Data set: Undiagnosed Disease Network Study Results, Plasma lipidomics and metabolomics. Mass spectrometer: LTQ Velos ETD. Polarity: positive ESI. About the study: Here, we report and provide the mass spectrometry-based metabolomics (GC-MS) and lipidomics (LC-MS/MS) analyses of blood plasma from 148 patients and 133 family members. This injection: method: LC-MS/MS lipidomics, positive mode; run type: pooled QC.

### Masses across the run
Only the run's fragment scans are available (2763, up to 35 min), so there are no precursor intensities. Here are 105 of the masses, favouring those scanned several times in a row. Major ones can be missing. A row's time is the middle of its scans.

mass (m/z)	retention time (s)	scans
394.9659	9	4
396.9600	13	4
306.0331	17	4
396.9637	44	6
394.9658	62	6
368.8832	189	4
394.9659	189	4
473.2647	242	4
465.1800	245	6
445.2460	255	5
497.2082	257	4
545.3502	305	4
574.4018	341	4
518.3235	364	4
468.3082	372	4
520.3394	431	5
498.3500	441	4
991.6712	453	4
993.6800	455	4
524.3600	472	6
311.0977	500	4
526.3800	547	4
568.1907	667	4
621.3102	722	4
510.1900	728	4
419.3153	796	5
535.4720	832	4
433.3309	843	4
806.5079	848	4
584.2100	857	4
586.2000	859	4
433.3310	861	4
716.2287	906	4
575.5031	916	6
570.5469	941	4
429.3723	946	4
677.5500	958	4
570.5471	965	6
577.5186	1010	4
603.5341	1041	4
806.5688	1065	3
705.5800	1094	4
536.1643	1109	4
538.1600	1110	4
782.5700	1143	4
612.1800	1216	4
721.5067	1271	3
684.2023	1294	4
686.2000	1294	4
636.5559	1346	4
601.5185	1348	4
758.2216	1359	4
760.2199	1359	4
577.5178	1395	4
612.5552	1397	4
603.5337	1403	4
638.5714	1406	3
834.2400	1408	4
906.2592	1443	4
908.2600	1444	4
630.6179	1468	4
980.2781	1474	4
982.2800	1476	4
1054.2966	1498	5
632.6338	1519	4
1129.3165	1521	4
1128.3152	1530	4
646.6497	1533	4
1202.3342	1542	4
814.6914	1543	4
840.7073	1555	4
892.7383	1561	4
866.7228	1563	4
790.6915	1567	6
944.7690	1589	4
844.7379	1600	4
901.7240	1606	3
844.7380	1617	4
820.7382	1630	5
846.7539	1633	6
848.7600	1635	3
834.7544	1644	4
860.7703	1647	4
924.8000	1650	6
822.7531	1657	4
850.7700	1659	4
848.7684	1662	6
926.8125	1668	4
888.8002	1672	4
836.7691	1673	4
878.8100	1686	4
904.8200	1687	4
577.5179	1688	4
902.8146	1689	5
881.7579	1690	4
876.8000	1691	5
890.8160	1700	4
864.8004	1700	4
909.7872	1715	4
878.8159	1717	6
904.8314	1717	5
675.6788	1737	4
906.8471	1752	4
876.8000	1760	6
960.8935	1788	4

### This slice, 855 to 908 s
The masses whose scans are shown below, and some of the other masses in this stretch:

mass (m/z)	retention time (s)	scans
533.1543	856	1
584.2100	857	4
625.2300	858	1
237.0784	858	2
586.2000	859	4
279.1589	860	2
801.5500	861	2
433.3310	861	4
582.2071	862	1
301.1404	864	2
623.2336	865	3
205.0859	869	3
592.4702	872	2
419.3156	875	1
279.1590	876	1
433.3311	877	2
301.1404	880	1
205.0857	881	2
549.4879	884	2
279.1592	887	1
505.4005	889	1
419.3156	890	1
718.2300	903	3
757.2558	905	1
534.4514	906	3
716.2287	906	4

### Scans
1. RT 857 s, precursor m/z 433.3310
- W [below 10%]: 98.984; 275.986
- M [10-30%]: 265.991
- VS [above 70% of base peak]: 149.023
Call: Likely formula C27H44O4 ([M+H]+, ion C27H45O4+). Estimated probability 0.77.
Assigned peaks:
  149.023 C8H5O3+
Structure candidates for C27H44O4 [M+H]+, most likely first:
  2-O-decyl 1-O-nonyl benzene-1,2-dicarboxylate, CCCCCCCCCCOC(=O)c1ccccc1C(=O)OCCCCCCCCC: 0.10
  none of these: 0.90

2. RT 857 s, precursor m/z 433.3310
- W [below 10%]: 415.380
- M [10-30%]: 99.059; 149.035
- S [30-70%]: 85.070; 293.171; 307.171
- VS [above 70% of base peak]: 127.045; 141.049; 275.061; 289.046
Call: Ion formula probably C27H45O4+. This scan alone may not settle the call. Some main peaks are unassigned, so the spectrum may be mixed.

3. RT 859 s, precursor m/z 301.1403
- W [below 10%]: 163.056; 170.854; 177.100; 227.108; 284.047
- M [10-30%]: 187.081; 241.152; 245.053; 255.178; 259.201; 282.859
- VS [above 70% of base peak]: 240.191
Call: Ion formula probably C16H22NaO4+. This scan alone may not settle the call. Some main peaks are unassigned, so the spectrum may be mixed.

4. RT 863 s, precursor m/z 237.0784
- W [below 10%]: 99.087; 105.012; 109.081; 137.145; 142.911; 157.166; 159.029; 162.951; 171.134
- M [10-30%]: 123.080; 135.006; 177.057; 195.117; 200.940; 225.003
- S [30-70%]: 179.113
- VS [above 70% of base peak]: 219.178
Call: Ion formula probably C12H14ClN2O+. This scan alone may not settle the call. Some main peaks are unassigned, so the spectrum may be mixed.

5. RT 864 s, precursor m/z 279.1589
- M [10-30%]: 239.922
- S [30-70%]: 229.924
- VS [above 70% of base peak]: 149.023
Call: [M+H]+ of C16H22O4; a weak lead is Dibutyl phthalate, CCCCOC(=O)c1ccccc1C(=O)OCCCC or something close to it. Estimated probability 0.69.
Assigned peaks:
  149.023 C8H5O3+

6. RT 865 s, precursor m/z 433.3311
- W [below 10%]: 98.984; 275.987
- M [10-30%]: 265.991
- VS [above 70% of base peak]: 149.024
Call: Likely formula C27H44O4 ([M+H]+, ion C27H45O4+). Estimated probability 0.77. Likely class: Benzene and substituted derivatives.
Assigned peaks:
  149.024 C8H5O3+
Structure candidates for C27H44O4 [M+H]+, most likely first:
  2-O-decyl 1-O-nonyl benzene-1,2-dicarboxylate, CCCCCCCCCCOC(=O)c1ccccc1C(=O)OCCCCCCCCC: 0.10
  none of these: 0.90

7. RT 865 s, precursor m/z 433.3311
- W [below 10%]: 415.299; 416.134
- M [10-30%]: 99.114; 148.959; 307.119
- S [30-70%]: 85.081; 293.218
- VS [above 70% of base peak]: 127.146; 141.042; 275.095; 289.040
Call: The ion is C27H45O4+. This scan alone may not settle the call. Some main peaks are unassigned, so the spectrum may be mixed.

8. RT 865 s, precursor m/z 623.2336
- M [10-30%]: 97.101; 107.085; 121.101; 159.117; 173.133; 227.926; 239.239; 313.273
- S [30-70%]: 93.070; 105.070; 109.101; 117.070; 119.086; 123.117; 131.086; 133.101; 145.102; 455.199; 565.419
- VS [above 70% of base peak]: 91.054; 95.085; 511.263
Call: Small ions: 159.117 C12H15+, 145.102 C11H13+, 133.101 C10H13+, 131.086 C10H11+, 123.117 C9H15+, 121.101 C9H13+, 119.086 C9H11+, 117.070 C9H9+, 109.101 C8H13+, 107.085 C8H11+, 105.070 C8H9+, 97.101 C7H13+, 95.085 C7H11+, 93.070 C7H9+, 91.054 C7H7+.

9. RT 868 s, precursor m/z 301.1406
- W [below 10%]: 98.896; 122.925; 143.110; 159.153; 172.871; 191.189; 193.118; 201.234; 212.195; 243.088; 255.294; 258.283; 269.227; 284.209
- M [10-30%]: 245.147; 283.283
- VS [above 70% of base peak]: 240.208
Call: The ion is C16H22NaO4+. Another ion of the same compound would help confirm this. Some main peaks are unassigned, so the spectrum may be mixed.

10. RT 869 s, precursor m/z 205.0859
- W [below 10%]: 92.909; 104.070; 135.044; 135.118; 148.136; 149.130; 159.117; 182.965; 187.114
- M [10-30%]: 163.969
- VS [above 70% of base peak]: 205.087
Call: Ion formula probably C12H13O3+. This scan alone may not settle the call.

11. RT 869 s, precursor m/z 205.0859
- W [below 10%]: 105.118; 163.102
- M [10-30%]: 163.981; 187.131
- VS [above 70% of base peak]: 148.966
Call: Ion formula probably C12H13O3+. This scan alone may not settle the call. Some main peaks are unassigned, so the spectrum may be mixed.

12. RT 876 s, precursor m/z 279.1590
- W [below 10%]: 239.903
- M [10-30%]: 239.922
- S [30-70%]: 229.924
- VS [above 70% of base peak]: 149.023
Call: [M+H]+ of C16H22O4; a weak lead is Dibutyl phthalate, CCCCOC(=O)c1ccccc1C(=O)OCCCC or something close to it. Estimated probability 0.70.
Assigned peaks:
  149.023 C8H5O3+

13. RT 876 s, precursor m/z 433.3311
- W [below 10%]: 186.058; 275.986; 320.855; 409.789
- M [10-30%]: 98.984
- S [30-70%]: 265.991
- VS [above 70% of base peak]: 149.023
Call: Likely formula C27H44O4 ([M+H]+, ion C27H45O4+). Estimated probability 0.75. Likely class: Benzene and substituted derivatives.
Assigned peaks:
  149.023 C8H5O3+
Structure candidates for C27H44O4 [M+H]+, most likely first:
  2-O-decyl 1-O-nonyl benzene-1,2-dicarboxylate, CCCCCCCCCCOC(=O)c1ccccc1C(=O)OCCCCCCCCC: 0.10
  none of these: 0.90

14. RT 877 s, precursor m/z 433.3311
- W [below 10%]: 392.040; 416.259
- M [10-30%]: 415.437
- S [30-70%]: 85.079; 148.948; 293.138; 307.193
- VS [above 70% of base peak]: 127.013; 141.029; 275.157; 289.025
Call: Ion formula probably C27H45O4+. This scan alone may not settle the call. Some main peaks are unassigned, so the spectrum may be mixed.

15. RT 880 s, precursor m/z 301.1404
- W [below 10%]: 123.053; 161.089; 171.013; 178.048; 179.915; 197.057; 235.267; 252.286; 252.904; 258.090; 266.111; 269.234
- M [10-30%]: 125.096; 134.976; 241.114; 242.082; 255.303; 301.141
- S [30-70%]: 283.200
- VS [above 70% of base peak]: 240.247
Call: The ion is C16H22NaO4+. Another ion of the same compound would help confirm this. Some main peaks are unassigned, so the spectrum may be mixed.

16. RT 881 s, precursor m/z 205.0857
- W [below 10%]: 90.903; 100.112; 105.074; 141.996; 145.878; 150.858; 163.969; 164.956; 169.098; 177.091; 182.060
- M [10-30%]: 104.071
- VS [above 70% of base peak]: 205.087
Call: Ion formula probably C12H13O3+. This scan alone may not settle the call.

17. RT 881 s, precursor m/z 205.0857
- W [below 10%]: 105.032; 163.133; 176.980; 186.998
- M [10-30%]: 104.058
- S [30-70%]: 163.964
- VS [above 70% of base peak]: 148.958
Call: Ion formula probably C12H13O3+. This scan alone may not settle the call. Some main peaks are unassigned, so the spectrum may be mixed.

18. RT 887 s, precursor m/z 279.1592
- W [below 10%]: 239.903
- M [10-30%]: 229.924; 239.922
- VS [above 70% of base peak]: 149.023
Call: Likely formula C16H22O4 ([M+H]+, ion C16H23O4+). Estimated probability 0.72. Likely class: Benzene and substituted derivatives. This scan alone may not settle the call.
Assigned peaks:
  149.023 C8H5O3+
Structure candidates for C16H22O4 [M+H]+, most likely first:
  Dibutyl phthalate, CCCCOC(=O)c1ccccc1C(=O)OCCCC: 0.25
  Diisobutyl phthalate, CC(C)COC(=O)c1ccccc1C(=O)OCC(C)C: 0.07
  Octyl hydrogen phthalate, CCCCCCCCOC(=O)c1ccccc1C(=O)O: 0.06
  none of these: 0.62

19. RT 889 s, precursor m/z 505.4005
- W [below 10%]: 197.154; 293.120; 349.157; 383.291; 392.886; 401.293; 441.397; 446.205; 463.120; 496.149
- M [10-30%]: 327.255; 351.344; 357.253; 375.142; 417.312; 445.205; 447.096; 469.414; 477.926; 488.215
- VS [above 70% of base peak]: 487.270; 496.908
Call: Ion formula probably C30H53N2O4+. This scan alone may not settle the call. Some main peaks are unassigned, so the spectrum may be mixed.

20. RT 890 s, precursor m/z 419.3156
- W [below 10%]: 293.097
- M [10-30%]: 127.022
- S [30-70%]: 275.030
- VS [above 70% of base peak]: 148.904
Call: Ion formula probably C26H43O4+. This scan alone may not settle the call. Some main peaks are unassigned, so the spectrum may be mixed.

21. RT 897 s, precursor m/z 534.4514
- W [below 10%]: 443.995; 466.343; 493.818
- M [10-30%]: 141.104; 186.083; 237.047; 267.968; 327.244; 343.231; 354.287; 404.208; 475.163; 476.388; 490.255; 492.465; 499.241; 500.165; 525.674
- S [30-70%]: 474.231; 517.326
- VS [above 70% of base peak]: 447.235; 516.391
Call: Ion formula probably C33H60NO4+. This scan alone may not settle the call. Some main peaks are unassigned, so the spectrum may be mixed.

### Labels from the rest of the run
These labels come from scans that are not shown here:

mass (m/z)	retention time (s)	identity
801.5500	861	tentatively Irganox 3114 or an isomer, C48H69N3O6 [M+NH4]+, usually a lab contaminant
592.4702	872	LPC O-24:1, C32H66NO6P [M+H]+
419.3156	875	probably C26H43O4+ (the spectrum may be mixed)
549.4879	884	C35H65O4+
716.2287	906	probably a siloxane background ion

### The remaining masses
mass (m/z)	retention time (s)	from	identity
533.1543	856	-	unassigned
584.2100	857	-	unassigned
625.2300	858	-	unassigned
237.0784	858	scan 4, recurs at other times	tentatively C12H14ClN2O+ (the spectrum may be mixed) (perhaps background, or a peak's tail)
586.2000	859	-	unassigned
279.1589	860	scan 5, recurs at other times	tentatively Dibutyl phthalate or an isomer, C16H22O4 [M+H]+, usually a lab contaminant (perhaps background, or a peak's tail)
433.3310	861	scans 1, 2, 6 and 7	probably C27H44O4 [M+H]+
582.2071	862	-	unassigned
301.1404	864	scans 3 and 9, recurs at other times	tentatively C16H22NaO4+ (the spectrum may be mixed) (perhaps background, or a peak's tail)
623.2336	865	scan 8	unassigned
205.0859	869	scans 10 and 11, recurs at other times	tentatively C12H13O3+ (perhaps background, or a peak's tail)
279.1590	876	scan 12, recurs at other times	tentatively Dibutyl phthalate or an isomer, C16H22O4 [M+H]+, usually a lab contaminant (perhaps background, or a peak's tail)
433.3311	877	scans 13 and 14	probably C27H44O4 [M+H]+
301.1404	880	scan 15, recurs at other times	probably C16H22NaO4+ (the spectrum may be mixed) (perhaps background, or a peak's tail)
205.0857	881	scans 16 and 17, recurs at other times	tentatively C12H13O3+ (perhaps background, or a peak's tail)
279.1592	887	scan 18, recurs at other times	probably C16H22O4 [M+H]+ (perhaps background, or a peak's tail)
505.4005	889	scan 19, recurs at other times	tentatively C30H53N2O4+ (the spectrum may be mixed) (perhaps background, or a peak's tail)
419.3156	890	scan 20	tentatively C26H43O4+ (the spectrum may be mixed)
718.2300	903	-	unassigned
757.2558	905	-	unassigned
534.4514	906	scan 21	tentatively C33H60NO4+ (the spectrum may be mixed)